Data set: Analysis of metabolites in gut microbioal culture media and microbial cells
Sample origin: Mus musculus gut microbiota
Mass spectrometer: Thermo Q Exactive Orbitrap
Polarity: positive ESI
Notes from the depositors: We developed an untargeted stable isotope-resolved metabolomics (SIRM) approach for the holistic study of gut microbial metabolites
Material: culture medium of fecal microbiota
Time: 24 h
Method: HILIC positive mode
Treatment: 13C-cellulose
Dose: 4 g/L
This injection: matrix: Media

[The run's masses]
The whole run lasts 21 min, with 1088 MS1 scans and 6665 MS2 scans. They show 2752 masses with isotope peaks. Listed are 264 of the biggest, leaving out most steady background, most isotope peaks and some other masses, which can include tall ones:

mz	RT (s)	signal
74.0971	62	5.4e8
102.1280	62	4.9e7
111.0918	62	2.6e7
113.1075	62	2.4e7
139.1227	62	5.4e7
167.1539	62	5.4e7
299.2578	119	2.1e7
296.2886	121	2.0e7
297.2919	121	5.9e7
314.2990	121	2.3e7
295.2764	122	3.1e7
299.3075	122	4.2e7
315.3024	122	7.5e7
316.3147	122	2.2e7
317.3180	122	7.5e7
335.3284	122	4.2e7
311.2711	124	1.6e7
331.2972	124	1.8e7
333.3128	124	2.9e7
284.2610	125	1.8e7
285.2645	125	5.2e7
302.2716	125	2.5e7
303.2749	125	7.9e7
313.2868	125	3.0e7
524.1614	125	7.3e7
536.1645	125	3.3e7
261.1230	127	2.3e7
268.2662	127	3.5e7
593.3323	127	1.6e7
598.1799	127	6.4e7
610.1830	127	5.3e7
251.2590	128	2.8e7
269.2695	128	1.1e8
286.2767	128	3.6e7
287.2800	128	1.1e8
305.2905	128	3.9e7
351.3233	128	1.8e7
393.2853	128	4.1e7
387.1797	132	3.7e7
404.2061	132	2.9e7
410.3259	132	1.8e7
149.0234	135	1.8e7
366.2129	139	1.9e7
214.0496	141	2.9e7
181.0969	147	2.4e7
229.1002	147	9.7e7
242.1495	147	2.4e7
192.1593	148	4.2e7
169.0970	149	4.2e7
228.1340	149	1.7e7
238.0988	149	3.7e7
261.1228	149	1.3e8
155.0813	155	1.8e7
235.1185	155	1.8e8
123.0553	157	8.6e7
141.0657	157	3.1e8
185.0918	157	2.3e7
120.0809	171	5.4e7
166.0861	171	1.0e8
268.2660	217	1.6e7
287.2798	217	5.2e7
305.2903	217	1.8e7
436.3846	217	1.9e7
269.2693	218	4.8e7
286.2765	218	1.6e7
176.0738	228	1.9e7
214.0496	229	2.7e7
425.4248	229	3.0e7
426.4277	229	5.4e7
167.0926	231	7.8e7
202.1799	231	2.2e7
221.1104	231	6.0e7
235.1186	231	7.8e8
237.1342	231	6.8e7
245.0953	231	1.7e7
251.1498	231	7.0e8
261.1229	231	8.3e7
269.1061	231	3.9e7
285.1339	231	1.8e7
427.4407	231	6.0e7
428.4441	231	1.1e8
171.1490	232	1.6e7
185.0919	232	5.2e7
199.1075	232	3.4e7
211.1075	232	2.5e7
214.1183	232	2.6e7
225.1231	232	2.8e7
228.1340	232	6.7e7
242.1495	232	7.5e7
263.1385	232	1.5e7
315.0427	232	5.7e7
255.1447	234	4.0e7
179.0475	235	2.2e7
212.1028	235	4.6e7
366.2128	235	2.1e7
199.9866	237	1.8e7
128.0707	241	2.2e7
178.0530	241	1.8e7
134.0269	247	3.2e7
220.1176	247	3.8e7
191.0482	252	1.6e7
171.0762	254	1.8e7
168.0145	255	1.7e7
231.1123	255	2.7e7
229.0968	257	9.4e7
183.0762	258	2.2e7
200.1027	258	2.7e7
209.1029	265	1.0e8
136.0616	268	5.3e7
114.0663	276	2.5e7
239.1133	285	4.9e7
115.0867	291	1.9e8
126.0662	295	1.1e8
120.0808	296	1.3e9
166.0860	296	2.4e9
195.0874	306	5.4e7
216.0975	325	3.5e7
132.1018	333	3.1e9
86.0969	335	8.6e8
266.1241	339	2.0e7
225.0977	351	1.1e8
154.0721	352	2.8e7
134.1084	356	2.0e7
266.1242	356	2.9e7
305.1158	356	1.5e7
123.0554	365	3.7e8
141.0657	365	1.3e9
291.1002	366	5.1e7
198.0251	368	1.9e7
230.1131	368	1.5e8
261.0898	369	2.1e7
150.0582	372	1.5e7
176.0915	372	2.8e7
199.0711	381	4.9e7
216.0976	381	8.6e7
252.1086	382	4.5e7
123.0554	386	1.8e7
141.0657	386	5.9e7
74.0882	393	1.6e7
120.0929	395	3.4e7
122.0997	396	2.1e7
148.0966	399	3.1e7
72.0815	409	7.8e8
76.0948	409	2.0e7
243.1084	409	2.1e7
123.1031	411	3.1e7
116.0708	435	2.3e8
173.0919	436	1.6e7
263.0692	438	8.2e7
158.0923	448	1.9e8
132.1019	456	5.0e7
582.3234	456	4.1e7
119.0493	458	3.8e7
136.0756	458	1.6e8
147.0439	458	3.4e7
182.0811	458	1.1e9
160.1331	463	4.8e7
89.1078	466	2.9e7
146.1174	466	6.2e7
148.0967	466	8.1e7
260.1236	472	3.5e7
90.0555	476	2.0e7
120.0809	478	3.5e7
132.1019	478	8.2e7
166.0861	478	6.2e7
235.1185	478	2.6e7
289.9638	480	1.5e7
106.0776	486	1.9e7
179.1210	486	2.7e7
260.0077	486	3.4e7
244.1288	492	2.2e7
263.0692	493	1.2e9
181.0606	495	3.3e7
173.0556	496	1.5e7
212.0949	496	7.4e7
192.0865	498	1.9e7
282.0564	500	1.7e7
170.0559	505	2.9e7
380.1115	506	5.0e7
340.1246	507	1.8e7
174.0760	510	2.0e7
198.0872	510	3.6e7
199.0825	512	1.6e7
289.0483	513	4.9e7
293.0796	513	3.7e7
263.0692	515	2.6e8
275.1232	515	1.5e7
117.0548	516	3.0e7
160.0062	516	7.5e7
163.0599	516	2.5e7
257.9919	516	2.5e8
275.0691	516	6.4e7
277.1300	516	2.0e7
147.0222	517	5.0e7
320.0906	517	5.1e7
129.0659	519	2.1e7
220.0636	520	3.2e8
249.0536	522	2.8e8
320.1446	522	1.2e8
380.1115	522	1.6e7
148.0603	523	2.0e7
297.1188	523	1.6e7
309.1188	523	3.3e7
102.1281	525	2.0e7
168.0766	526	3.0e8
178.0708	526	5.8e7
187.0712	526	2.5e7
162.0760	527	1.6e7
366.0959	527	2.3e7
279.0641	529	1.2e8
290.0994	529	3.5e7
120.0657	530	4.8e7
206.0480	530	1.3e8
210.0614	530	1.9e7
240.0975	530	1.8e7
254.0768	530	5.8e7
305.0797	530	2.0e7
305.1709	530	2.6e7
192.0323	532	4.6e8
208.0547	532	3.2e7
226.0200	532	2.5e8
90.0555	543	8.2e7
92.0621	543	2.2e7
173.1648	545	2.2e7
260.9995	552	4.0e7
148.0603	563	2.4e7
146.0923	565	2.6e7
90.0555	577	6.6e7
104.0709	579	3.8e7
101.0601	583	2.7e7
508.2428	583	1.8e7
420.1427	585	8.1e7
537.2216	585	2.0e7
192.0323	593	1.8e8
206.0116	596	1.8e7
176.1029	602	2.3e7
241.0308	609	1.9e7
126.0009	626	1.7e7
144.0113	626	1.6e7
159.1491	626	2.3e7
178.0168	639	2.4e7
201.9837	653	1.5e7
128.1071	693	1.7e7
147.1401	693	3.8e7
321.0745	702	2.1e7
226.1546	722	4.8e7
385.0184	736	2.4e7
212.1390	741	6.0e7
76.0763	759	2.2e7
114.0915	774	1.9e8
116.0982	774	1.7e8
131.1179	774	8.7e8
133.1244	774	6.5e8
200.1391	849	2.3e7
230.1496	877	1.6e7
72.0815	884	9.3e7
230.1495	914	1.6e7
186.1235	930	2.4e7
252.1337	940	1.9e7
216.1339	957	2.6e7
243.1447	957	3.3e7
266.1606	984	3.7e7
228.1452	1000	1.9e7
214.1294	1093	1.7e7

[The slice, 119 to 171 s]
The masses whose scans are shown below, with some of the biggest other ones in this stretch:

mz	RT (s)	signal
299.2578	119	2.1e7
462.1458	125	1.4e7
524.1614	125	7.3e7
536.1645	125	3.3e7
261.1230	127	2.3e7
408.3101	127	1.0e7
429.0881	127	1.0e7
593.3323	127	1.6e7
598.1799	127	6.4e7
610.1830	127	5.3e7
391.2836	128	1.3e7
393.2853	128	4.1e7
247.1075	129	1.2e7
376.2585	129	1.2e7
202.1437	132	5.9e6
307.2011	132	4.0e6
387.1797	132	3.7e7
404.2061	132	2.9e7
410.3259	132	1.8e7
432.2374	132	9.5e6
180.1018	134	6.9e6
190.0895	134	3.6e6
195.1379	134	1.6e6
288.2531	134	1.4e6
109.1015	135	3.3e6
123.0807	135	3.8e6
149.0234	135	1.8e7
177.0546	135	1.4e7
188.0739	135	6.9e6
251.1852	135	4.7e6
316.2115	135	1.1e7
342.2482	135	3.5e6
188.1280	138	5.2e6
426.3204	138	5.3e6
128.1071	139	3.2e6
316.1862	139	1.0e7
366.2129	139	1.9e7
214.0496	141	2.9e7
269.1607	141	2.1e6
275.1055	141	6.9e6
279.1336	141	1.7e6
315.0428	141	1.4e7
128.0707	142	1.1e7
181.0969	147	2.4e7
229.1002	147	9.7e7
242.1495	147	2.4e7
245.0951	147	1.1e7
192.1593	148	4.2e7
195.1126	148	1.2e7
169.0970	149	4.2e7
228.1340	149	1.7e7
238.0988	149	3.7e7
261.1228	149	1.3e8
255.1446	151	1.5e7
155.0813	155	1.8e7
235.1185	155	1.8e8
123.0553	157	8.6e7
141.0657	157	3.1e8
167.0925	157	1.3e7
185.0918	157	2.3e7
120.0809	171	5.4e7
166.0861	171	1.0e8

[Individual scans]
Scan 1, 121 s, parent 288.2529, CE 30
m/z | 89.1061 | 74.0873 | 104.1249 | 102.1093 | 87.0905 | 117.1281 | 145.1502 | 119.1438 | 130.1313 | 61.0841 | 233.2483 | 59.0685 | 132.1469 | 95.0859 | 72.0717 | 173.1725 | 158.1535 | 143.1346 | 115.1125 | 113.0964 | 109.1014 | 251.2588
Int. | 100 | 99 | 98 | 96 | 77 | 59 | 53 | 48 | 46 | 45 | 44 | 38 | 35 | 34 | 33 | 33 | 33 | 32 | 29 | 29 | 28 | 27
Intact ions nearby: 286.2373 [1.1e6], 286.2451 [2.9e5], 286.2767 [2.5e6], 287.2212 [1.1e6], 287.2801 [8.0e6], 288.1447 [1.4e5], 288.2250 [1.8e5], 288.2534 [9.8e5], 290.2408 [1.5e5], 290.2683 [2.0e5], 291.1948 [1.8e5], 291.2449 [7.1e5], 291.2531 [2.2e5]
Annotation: The ion is C16H34NO3+. This scan alone may not settle the call. Much of the strong signal is not assigned to this ion.

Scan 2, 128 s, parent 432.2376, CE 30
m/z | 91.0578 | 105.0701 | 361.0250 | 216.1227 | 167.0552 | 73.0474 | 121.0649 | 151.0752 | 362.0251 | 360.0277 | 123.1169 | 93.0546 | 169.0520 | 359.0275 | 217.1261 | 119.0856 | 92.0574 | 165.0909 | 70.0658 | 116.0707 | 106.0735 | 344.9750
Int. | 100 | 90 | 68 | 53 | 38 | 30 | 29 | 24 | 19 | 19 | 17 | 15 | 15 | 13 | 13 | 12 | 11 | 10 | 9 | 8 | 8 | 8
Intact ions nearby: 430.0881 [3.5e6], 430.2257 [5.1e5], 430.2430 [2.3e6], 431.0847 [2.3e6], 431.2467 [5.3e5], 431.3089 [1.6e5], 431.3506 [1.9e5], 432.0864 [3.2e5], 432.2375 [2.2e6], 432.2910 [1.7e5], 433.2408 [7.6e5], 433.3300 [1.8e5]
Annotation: Best ion formula, uncertain: C24H34NO6+. The call may need more than this one scan. Confidence 0.53.
Fragment ions:
  216.1227 = C10H18NO4+
  169.0520 = C11H7NO+•
  167.0552 = C5H11O6+
  165.0909 = C10H13O2+
  151.0752 = C9H11O2+
  123.1169 = C9H15+
  121.0649 = C8H9O+
  119.0856 = C9H11+
  116.0707 = C5H10NO2+
  105.0701 = C8H9+
  93.0546 = C3H9O3+
  70.0658 = C4H8N+

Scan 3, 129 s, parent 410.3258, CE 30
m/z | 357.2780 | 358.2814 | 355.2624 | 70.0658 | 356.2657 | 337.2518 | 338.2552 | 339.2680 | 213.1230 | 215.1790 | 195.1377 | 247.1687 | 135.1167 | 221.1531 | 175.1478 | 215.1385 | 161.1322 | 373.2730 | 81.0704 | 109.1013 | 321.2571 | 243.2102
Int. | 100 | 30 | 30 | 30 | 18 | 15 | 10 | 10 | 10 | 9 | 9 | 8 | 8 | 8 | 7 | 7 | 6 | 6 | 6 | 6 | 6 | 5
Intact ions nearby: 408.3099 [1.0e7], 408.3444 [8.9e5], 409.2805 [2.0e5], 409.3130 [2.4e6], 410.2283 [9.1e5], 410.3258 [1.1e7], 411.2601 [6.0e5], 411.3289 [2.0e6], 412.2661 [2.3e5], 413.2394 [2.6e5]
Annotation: The ion is C24H44NO4+. Confidence 1.00. Likely class: Steroids and steroid derivatives.
Fragment ions:
  357.2780 = C24H37O2+ loss of 2 H2O + NH3
  339.2680 = C24H35O+
  321.2571 = C24H33+
  221.1531 = C14H21O2+
  215.1790 = C16H23+
  195.1377 = C12H19O2+
  175.1478 = C13H19+
  161.1322 = C12H17+
  135.1167 = C10H15+
  109.1013 = C8H13+
  81.0704 = C6H9+

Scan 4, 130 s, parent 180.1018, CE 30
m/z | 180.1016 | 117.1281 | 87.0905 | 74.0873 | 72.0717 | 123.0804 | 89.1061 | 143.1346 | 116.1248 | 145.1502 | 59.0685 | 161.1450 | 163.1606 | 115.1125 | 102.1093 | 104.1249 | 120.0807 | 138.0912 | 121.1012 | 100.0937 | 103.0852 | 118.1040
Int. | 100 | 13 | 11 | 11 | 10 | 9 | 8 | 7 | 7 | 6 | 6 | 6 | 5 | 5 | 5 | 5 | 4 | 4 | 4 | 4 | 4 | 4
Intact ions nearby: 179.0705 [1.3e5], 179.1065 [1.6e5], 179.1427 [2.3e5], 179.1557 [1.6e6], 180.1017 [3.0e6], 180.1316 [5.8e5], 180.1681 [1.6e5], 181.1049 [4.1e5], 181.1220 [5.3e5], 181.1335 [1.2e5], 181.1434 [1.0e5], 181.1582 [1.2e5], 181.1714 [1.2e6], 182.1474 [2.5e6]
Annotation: Likely formula C10H13NO2 ([M+H]+, ion C10H14NO2+).

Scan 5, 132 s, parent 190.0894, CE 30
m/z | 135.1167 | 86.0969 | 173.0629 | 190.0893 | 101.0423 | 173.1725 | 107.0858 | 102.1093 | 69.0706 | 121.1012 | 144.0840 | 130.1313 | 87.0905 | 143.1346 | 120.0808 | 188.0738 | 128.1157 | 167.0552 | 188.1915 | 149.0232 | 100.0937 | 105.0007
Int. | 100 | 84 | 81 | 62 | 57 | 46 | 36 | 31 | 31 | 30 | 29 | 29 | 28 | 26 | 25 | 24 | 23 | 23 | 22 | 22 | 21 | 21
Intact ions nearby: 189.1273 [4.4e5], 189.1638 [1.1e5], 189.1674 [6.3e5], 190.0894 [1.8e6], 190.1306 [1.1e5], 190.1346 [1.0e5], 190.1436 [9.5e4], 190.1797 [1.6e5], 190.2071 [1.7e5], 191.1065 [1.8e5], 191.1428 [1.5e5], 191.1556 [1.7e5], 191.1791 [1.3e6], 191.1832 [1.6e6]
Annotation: Likely formula C8H15NO2S ([M+H]+, ion C8H16NO2S+). Confidence 0.96.
Candidates for C8H15NO2S [M+H]+, with the chance of each:
  2-butyl-1,3-thiazolidine-4-carboxylic acid, CCCCC1NC(C(=O)O)CS1, p=10%
  not listed, p=90%
Fragment ions:
  190.0893 = precursor
  173.0629 = C8H13O2S+ loss of NH3
  144.0840 = C7H14NS+ loss of CH2O2
  120.0808 = C8H10N+
  107.0858 = C8H11+
  105.0007 = C3H5O2S+ loss of C5H11N
  101.0423 = C5H9S+ loss of C3H7NO2
  86.0969 = C5H12N+
  69.0706 = C5H9+

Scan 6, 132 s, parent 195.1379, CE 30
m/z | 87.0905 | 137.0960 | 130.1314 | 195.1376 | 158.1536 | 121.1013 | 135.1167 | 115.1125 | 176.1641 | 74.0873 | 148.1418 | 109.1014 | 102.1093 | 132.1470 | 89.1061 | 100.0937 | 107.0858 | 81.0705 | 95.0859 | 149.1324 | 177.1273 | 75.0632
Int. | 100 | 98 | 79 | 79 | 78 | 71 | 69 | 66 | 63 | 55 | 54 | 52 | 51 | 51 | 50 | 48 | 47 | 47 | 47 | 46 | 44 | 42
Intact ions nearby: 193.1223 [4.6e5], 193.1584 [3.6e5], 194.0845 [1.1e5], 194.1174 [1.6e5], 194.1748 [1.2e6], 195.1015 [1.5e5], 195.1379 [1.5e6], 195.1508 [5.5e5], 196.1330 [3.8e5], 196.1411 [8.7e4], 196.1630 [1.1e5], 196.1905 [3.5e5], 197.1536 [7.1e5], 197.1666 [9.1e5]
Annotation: The ion is C12H19O2+.

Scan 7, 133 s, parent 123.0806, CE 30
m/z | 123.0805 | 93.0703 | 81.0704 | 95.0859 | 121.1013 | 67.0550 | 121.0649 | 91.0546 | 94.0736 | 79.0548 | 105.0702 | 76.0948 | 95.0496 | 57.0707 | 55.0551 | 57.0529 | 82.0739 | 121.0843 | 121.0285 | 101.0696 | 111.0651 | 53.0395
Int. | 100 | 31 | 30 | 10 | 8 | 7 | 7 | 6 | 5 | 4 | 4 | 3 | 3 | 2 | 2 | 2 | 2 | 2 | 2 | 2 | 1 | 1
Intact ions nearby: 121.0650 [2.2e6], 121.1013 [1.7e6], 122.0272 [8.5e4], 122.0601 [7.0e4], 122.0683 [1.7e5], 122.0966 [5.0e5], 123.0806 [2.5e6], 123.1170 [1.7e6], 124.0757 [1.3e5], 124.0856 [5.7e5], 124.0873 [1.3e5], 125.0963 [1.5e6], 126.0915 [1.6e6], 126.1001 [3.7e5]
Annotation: Elutes with scan 4, which has this ion among its fragments, so it may be a piece broken off in the ion source. From this scan alone: The ion is C8H11O+. Confidence 0.98.
Fragment ions:
  123.0805 = precursor
  105.0702 = C8H9+ loss of H2O
  95.0859 = C7H11+ loss of CO
  95.0496 = C6H7O+ loss of C2H4
  93.0703 = C7H9+ loss of CH2O
  91.0546 = C7H7+ loss of CH4O
  81.0704 = C6H9+ loss of C2H2O
  79.0548 = C6H7+ loss of C2H4O
  67.0550 = C5H7+ loss of C3H4O
  57.0707 = C4H9+ loss of C4H2O
  55.0551 = C4H7+ loss of C4H4O
  53.0395 = C4H5+ loss of C4H6O

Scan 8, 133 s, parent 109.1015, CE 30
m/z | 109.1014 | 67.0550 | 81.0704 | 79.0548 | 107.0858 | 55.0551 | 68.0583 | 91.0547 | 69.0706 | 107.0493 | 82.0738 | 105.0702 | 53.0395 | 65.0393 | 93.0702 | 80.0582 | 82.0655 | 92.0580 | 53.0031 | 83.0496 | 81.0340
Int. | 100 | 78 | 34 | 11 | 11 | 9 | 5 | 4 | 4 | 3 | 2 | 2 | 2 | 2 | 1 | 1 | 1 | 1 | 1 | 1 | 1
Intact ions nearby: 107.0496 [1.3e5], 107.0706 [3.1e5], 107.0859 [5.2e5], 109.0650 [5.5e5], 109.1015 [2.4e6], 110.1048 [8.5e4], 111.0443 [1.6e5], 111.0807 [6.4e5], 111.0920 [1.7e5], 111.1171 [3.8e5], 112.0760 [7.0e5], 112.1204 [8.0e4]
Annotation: The ion is C8H13+. May be an in-source fragment. Confidence 1.00.
Fragment ions:
  109.1014 = precursor
  81.0704 = C6H9+ loss of C2H4
  79.0548 = C6H7+ loss of C2H6
  69.0706 = C5H9+ loss of C3H4
  67.0550 = C5H7+ loss of C3H6
  55.0551 = C4H7+ loss of C4H6

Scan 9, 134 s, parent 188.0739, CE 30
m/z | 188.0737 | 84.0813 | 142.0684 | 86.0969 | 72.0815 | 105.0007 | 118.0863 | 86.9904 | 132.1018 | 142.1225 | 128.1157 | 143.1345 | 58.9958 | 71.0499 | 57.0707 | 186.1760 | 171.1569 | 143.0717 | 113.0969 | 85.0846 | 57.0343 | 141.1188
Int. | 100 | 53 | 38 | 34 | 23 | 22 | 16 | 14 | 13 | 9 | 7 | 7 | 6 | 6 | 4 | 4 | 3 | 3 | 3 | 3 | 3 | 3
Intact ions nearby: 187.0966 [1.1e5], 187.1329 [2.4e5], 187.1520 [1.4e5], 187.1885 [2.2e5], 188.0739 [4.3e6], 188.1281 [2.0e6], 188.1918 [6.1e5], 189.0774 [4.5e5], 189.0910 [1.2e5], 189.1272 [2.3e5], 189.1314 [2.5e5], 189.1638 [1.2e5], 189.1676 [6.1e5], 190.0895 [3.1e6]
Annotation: The ion is C8H14NO2S+. Confidence 1.00. Likely class: Carboxylic acids and derivatives.
Fragment ions:
  188.0737 = precursor
  142.0684 = C7H12NS+ loss of CH2O2
  118.0863 = C5H12NO2+ loss of C3H2S
  113.0969 = C7H13O+ loss of CHNOS
  105.0007 = C3H5O2S+ loss of C5H9N
  86.9904 = C3H3OS+
  86.0969 = C5H12N+
  84.0813 = C5H10N+
  72.0815 = C4H10N+
  71.0499 = C4H7O+
  58.9958 = C2H3S+
  57.0707 = C4H9+
  57.0343 = C3H5O+

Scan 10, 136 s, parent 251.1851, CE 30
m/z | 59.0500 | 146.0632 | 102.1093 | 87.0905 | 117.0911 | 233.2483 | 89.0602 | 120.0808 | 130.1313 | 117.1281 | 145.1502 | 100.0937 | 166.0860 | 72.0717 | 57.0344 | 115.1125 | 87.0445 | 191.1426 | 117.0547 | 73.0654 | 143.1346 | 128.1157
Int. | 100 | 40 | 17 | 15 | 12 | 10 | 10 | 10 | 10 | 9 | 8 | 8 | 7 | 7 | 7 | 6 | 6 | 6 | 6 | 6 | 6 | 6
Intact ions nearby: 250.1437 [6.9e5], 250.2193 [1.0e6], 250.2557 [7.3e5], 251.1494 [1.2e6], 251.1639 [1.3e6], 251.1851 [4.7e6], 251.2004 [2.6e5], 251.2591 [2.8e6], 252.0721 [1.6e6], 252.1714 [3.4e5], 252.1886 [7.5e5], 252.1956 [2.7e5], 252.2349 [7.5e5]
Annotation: Likely formula C12H26O5 ([M+H]+, ion C12H27O5+). Confidence 0.92. Likely class: Organooxygen compounds.
Candidates for C12H26O5 [M+H]+, with the chance of each:
  Tetrapropylene glycol, CC(O)COC(C)COC(C)COC(C)CO, p=10%
  3-[3-[3-(3-hydroxypropoxy)propoxy]propoxy]propan-1-ol, OCCCOCCCOCCCOCCCO, p=4%
  not listed, p=86%
Fragment ions:
  117.1281 = C7H17O+
  117.0911 = C6H13O2+
  117.0547 = C5H9O3+
  115.1125 = C7H15O+
  89.0602 = C4H9O2+
  87.0445 = C4H7O2+
  73.0654 = C4H9O+
  59.0500 = C3H7O+
  57.0344 = C3H5O+

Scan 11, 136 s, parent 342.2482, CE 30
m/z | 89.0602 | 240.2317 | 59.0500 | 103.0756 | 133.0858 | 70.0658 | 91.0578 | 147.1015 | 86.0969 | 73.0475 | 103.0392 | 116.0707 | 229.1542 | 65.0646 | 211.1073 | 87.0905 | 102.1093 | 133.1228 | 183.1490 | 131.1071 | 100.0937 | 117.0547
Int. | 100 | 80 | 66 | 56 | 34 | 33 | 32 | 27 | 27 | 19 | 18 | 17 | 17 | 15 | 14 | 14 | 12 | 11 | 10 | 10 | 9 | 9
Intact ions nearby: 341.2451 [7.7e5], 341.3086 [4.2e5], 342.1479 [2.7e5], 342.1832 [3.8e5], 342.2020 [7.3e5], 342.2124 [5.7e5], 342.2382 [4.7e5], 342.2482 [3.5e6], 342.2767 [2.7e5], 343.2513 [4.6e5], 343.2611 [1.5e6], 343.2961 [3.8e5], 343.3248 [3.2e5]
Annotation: Best ion formula, uncertain: C15H36NO7+. The call may need more than this one scan. Confidence 0.73. The spectrum may be mixed.
Fragment ions:
  147.1015 = C7H15O3+
  133.1228 = C7H17O2+
  133.0858 = C6H13O3+
  131.1071 = C7H15O2+
  117.0547 = C5H9O3+
  103.0756 = C5H11O2+
  103.0392 = C4H7O3+
  89.0602 = C4H9O2+
  59.0500 = C3H7O+

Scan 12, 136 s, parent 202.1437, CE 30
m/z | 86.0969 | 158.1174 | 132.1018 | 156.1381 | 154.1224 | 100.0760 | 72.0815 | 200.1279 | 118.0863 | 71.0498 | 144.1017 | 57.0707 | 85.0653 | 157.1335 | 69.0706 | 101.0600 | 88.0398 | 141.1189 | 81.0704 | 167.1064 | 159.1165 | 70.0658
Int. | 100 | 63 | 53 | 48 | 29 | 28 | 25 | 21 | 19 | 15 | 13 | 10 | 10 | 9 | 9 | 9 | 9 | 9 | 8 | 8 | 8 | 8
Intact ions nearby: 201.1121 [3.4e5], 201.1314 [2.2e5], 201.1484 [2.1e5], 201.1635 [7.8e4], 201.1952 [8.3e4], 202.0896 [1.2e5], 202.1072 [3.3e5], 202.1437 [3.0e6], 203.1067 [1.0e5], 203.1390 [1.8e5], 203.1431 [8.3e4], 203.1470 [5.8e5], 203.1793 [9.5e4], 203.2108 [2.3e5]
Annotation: The ion is C10H20NO3+. Confidence 1.00. Likely class: Carboxylic acids and derivatives.
Fragment ions:
  167.1064 = C10H15O2+ loss of H2O + NH3
  158.1174 = C8H16NO2+ loss of C2H4O
  156.1381 = C9H18NO+ loss of CH2O2
  154.1224 = C9H16NO+ loss of CH4O2
  144.1017 = C7H14NO2+ loss of C3H6O
  132.1018 = C6H14NO2+ loss of C4H6O
  118.0863 = C5H12NO2+ loss of C5H8O
  101.0600 = C5H9O2+
  100.0760 = C5H10NO+
  88.0398 = C3H6NO2+
  86.0969 = C5H12N+
  85.0653 = C5H9O+
  81.0704 = C6H9+
  72.0815 = C4H10N+
  71.0498 = C4H7O+
  70.0658 = C4H8N+
  69.0706 = C5H9+
  57.0707 = C4H9+

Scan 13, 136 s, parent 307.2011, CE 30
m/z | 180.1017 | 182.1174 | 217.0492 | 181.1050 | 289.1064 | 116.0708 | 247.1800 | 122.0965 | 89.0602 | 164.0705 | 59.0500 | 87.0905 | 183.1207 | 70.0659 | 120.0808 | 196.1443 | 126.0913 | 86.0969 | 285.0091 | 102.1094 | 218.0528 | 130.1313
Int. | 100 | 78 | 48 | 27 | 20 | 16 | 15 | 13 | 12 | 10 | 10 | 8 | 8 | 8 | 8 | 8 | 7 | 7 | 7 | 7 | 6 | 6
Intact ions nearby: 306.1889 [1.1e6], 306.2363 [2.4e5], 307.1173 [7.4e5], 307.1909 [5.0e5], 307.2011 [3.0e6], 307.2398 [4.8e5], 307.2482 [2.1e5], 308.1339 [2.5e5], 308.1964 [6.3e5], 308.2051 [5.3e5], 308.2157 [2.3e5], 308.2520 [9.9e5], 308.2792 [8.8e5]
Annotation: Likely formula C17H26N2O3 ([M+H]+, ion C17H27N2O3+). This scan alone may not settle the call. Confidence 0.73.
Fragment ions:
  247.1800 = C15H23N2O+ loss of C2H4O2
  182.1174 = C10H16NO2+
  180.1017 = C10H14NO2+
  164.0705 = C9H10NO2+
  126.0913 = C7H12NO+
  122.0965 = C8H12N+
  120.0808 = C8H10N+
  116.0708 = C5H10NO2+
  86.0969 = C5H12N+
  70.0659 = C4H8N+
  59.0500 = C3H7O+

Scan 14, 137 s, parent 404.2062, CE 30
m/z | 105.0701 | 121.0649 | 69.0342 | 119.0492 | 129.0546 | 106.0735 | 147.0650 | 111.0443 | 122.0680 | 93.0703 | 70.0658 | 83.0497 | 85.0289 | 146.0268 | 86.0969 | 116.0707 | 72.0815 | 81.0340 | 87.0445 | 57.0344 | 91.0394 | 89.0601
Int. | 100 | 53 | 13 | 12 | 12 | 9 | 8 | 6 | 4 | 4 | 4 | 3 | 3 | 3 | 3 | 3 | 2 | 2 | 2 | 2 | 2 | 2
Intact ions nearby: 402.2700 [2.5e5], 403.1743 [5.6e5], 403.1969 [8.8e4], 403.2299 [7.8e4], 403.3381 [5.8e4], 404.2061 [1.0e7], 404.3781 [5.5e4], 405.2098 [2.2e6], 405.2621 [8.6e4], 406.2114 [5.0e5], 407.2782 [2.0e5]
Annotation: The ion is C22H30NO6+. Confidence 1.00.
Fragment ions:
  147.0650 = C6H11O4+
  129.0546 = C6H9O3+
  121.0649 = C8H9O+
  119.0492 = C8H7O+
  111.0443 = C6H7O2+
  105.0701 = C8H9+
  69.0342 = C4H5O+

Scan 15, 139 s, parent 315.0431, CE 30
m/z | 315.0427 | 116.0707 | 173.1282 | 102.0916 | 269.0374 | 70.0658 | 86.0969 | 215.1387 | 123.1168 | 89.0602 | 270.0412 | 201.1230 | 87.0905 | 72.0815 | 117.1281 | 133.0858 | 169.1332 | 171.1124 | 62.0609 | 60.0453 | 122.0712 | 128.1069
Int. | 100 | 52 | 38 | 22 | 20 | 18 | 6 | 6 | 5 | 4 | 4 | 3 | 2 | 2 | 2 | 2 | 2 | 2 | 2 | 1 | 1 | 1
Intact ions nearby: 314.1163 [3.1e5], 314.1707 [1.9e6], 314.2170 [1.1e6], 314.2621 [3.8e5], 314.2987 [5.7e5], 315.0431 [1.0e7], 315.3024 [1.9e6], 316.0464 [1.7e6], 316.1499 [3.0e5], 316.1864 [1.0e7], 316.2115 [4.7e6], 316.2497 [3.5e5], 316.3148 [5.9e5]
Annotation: Precursor loses CH2O2 to 269.0374. Fragments with one fitting formula: 102.0916 C5H12NO+, 89.0602 C4H9O2+, 86.0969 C5H12N+, 70.0658 C4H8N+.

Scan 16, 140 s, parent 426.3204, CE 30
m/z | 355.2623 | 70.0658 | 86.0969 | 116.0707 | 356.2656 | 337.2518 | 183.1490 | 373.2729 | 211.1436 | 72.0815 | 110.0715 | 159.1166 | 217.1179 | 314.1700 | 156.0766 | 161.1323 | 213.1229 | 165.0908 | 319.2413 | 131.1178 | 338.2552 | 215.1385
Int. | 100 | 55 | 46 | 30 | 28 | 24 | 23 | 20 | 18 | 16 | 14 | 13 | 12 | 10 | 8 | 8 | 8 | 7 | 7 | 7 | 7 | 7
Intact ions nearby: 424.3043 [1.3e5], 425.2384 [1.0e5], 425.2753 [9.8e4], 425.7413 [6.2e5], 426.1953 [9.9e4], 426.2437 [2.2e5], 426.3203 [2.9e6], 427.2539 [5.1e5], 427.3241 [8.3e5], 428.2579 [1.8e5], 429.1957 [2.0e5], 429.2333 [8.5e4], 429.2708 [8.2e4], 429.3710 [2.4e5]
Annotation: The ion is C24H44NO5+. Confidence 0.98. Likely class: Steroids and steroid derivatives.
Fragment ions:
  373.2729 = C24H37O3+ loss of 2 H2O + NH3
  355.2623 = C24H35O2+
  337.2518 = C24H33O+
  165.0908 = C10H13O2+
  161.1323 = C12H17+
  159.1166 = C12H15+

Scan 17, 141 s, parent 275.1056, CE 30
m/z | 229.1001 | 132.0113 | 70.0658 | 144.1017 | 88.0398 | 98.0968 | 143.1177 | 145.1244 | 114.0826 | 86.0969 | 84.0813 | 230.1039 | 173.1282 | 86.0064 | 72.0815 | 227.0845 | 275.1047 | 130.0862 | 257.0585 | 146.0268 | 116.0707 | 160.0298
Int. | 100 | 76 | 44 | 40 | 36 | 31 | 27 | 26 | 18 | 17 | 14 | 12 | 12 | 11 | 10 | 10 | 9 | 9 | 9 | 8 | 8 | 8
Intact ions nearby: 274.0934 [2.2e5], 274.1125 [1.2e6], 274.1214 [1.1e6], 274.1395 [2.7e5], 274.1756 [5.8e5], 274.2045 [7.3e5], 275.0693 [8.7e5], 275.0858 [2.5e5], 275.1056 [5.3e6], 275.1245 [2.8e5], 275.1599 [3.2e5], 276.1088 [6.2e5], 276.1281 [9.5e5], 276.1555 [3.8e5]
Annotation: Likely formula C11H18N2O4S ([M+H]+, ion C11H19N2O4S+). Confidence 0.78. Likely class: Carboxylic acids and derivatives.
Fragment ions:
  275.1047 = precursor
  229.1001 = C10H17N2O2S+ loss of CH2O2
  227.0845 = C10H15N2O2S+ loss of CH4O2
  173.1282 = C8H17N2O2+
  146.0268 = C5H8NO2S+
  144.1017 = C7H14NO2+
  143.1177 = C7H15N2O+
  132.0113 = C4H6NO2S+
  130.0862 = C6H12NO2+
  116.0707 = C5H10NO2+
  98.0968 = C6H12N+
  88.0398 = C3H6NO2+
  86.0969 = C5H12N+
  86.0064 = C3H4NS+
  84.0813 = C5H10N+
  72.0815 = C4H10N+
  70.0658 = C4H8N+

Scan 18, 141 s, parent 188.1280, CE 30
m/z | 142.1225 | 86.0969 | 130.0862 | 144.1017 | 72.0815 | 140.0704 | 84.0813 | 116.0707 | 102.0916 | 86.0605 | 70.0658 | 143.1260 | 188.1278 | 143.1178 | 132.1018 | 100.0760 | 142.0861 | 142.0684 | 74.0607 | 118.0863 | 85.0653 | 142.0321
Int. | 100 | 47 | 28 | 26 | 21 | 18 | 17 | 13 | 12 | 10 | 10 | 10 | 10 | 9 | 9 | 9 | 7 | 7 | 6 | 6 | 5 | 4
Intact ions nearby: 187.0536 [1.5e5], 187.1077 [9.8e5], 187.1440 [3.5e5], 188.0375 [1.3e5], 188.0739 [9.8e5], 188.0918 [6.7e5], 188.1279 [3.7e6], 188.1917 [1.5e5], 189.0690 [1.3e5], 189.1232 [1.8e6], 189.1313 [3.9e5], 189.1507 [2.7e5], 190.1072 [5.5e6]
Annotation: The ion is C9H18NO3+. Confidence 1.00.
Fragment ions:
  188.1278 = precursor
  144.1017 = C7H14NO2+ loss of C2H4O
  142.1225 = C8H16NO+ loss of CH2O2
  142.0861 = C7H12NO2+ loss of C2H6O
  140.0704 = C7H10NO2+
  132.1018 = C6H14NO2+ loss of C3H4O
  130.0862 = C6H12NO2+ loss of C3H6O
  118.0863 = C5H12NO2+ loss of C4H6O
  116.0707 = C5H10NO2+ loss of C4H8O
  102.0916 = C5H12NO+ loss of C4H6O2
  100.0760 = C5H10NO+ loss of C4H8O2
  86.0969 = C5H12N+
  86.0605 = C4H8NO+
  85.0653 = C5H9O+
  84.0813 = C5H10N+
  74.0607 = C3H8NO+
  72.0815 = C4H10N+
  70.0658 = C4H8N+

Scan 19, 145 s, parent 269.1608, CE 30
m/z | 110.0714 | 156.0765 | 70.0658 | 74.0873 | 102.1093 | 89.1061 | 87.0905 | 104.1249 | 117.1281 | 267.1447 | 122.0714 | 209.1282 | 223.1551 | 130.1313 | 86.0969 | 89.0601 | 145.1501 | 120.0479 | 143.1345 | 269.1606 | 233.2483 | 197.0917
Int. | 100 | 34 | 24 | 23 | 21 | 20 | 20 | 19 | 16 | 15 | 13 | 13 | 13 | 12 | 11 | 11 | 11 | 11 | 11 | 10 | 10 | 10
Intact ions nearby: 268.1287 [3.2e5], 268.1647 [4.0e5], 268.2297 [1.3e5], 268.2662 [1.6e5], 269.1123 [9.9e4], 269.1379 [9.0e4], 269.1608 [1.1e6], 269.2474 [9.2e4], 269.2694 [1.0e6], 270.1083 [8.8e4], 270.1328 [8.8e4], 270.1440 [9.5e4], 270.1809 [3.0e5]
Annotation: Best ion formula, uncertain: C12H21N4O3+. Confidence 0.85. Likely class: Carboxylic acids and derivatives. The spectrum may be mixed.
Fragment ions:
  269.1606 = precursor
  223.1551 = C11H19N4O+ loss of CH2O2
  209.1282 = C11H17N2O2+ loss of CH4N2O
  197.0917 = C9H13N2O3+ loss of C3H8N2
  156.0765 = C6H10N3O2+
  122.0714 = C6H8N3+
  117.1281 = C7H17O+
  110.0714 = C5H8N3+
  86.0969 = C5H12N+
  70.0658 = C4H8N+

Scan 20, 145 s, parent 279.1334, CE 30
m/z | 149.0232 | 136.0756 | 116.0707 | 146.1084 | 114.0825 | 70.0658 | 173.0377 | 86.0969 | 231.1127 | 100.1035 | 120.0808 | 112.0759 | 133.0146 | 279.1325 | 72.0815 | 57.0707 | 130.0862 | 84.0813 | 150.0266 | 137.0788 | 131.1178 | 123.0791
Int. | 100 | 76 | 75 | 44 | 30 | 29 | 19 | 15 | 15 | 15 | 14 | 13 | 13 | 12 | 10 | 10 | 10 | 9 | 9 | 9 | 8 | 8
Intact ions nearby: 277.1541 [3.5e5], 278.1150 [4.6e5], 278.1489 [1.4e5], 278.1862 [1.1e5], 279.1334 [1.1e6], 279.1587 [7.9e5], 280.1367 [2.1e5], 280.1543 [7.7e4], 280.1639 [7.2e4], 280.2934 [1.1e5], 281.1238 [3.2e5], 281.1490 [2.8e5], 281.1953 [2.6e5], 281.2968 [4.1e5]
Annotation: Tentatively tyrosyl-proline, NC(Cc1ccc(O)cc1)C(=O)N1CCCC1C(=O)O or a related isomer (C14H18N2O4, [M+H]+). Confidence 0.58. Likely class: Carboxylic acids and derivatives.
Candidates for C14H18N2O4 [M+H]+, with the chance of each:
  tyrosyl-proline, NC(Cc1ccc(O)cc1)C(=O)N1CCCC1C(=O)O, p=31%
  not listed, p=69%
Fragment ions:
  231.1127 = C13H15N2O2+ loss of CH4O2
  149.0232 = C8H5O3+
  146.1084 = C11H14+•
  136.0756 = C8H10NO+
  131.1178 = C6H15N2O+
  130.0862 = C6H12NO2+
  120.0808 = C8H10N+
  116.0707 = C5H10NO2+
  112.0759 = C6H10NO+
  86.0969 = C5H12N+
  84.0813 = C5H10N+
  72.0815 = C4H10N+
  70.0658 = C4H8N+
  57.0707 = C4H9+

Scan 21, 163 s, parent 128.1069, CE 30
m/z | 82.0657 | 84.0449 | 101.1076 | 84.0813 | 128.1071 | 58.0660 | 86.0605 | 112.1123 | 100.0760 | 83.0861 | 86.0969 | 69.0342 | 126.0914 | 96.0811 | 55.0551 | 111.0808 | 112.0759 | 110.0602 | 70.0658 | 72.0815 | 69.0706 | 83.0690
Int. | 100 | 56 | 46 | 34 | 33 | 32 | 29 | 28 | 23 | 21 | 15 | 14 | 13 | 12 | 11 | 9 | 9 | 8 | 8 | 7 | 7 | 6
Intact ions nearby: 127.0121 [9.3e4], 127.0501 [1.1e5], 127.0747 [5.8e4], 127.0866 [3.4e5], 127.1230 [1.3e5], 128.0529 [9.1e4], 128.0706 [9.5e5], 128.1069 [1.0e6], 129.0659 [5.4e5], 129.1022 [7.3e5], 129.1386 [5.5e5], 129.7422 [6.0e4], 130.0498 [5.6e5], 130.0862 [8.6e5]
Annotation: The ion is C7H14NO+. Confidence 0.98.
Fragment ions:
  128.1071 = precursor
  112.0759 = C6H10NO+ loss of CH4
  111.0808 = C7H11O+ loss of NH3
  100.0760 = C5H10NO+ loss of C2H4
  96.0811 = C6H10N+ loss of CH4O
  86.0969 = C5H12N+ loss of C2H2O
  86.0605 = C4H8NO+ loss of C3H6
  84.0813 = C5H10N+ loss of C2H4O
  84.0449 = C4H6NO+ loss of C3H8
  83.0861 = C6H11+ loss of CH3NO
  82.0657 = C5H8N+ loss of C2H6O
  72.0815 = C4H10N+ loss of C3H4O
  70.0658 = C4H8N+ loss of C3H6O
  69.0706 = C5H9+ loss of C2H5NO
  69.0342 = C4H5O+ loss of C3H9N
  58.0660 = C3H8N+ loss of C4H6O
  55.0551 = C4H7+ loss of C3H7NO

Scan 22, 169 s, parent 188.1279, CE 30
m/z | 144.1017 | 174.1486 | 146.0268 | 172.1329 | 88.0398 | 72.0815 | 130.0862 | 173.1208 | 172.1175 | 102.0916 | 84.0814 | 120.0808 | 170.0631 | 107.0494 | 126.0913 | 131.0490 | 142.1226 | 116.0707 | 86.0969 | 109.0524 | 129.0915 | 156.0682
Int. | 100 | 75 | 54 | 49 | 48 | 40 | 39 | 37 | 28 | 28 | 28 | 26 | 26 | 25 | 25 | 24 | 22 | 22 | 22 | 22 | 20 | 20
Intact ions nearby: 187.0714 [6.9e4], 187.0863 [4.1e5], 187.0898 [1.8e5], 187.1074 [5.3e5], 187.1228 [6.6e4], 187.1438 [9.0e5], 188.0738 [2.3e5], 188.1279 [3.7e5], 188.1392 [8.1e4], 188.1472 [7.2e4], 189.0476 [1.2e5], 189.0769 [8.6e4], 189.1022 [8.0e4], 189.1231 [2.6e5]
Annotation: Likely formula C9H17NO3 ([M+H]+, ion C9H18NO3+). Confidence 0.73. The spectrum may be mixed.
Fragment ions:
  144.1017 = C7H14NO2+ loss of C2H4O
  142.1226 = C8H16NO+ loss of CH2O2
  130.0862 = C6H12NO2+ loss of C3H6O
  129.0915 = C7H13O2+ loss of C2H5NO
  126.0913 = C7H12NO+ loss of C2H6O2
  120.0808 = C8H10N+
  116.0707 = C5H10NO2+ loss of C4H8O
  109.0524 = C6H7NO+•
  107.0494 = C7H7O+
  102.0916 = C5H12NO+ loss of C4H6O2
  88.0398 = C3H6NO2+
  86.0969 = C5H12N+
  84.0814 = C5H10N+
  72.0815 = C4H10N+

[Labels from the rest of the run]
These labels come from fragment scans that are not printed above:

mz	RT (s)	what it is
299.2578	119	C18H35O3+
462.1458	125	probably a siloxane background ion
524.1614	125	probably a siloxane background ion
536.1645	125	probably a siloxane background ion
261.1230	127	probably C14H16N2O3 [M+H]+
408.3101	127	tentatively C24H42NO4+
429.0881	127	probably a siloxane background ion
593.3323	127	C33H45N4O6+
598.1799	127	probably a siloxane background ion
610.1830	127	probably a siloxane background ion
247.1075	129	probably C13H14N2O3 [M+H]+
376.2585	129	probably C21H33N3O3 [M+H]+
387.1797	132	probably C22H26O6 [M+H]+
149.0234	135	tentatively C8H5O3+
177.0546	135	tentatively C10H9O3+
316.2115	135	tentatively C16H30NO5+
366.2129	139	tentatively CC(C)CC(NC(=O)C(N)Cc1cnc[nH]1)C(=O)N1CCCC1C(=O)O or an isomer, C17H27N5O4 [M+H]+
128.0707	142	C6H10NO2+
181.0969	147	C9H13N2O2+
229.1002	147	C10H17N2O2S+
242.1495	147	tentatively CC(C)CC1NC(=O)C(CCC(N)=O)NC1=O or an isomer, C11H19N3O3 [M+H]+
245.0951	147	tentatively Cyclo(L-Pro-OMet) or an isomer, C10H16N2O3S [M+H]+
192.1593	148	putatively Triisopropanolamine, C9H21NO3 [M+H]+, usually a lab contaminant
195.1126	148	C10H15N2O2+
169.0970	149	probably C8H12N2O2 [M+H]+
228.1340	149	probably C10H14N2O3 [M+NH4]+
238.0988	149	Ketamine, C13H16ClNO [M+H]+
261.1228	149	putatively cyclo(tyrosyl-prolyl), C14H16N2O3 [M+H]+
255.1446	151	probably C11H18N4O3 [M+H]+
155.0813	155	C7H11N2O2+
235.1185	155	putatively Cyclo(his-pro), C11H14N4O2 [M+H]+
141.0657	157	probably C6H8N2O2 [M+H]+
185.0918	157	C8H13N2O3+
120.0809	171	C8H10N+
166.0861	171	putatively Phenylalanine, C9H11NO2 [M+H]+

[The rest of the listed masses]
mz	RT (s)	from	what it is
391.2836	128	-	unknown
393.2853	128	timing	probably [M+NH4]+ of the molecule that gives 376.2585 (C21H33N3O3)
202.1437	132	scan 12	C10H20NO3+
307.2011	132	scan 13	probably C17H26N2O3 [M+H]+
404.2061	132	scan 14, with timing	probably [M+NH4]+ of the molecule that gives 387.1797 (C22H26O6)
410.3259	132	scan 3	C24H44NO4+
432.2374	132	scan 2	tentatively C24H34NO6+
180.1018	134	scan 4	probably C10H13NO2 [M+H]+
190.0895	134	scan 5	probably C8H15NO2S [M+H]+
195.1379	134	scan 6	probably C12H19O2+
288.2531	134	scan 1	probably C16H34NO3+ (the spectrum may be mixed)
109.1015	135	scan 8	C8H13+
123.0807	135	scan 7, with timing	C8H11O+, probably an in-source fragment of the molecule that gives 180.1018 (C10H13NO2)
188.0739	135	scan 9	C8H14NO2S+
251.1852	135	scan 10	probably C12H26O5 [M+H]+
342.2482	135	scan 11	tentatively C15H36NO7+ (the spectrum may be mixed)
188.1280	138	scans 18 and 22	probably C9H17NO3 [M+H]+ (the spectrum may be mixed)
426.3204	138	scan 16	C24H44NO5+
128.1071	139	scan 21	C7H14NO+
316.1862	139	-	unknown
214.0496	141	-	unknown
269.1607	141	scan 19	tentatively C12H21N4O3+ (the spectrum may be mixed)
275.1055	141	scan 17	probably C11H18N2O4S [M+H]+
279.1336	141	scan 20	tentatively tyrosyl-proline or an isomer, C14H18N2O4 [M+H]+
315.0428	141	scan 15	unknown
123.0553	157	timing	probably [M+H-H2O]+ of the molecule that gives 141.0657 (C6H8N2O2)
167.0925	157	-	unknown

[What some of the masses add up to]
- At 129 s, 2 masses probably come from one molecule, C21H33N3O3: 376.2585 [M+H]+ and 393.2853 [M+NH4]+.
- At 132 s, 2 masses probably come from one molecule, C22H26O6: 387.1797 [M+H]+ and 404.2061 [M+NH4]+.
- At 134 s, 2 masses probably come from one molecule, C10H13NO2: 180.1018 [M+H]+ and 123.0807 fragment.
- At 157 s, 2 masses probably come from one molecule, C6H8N2O2: 141.0657 [M+H]+ and 123.0553 [M+H-H2O]+.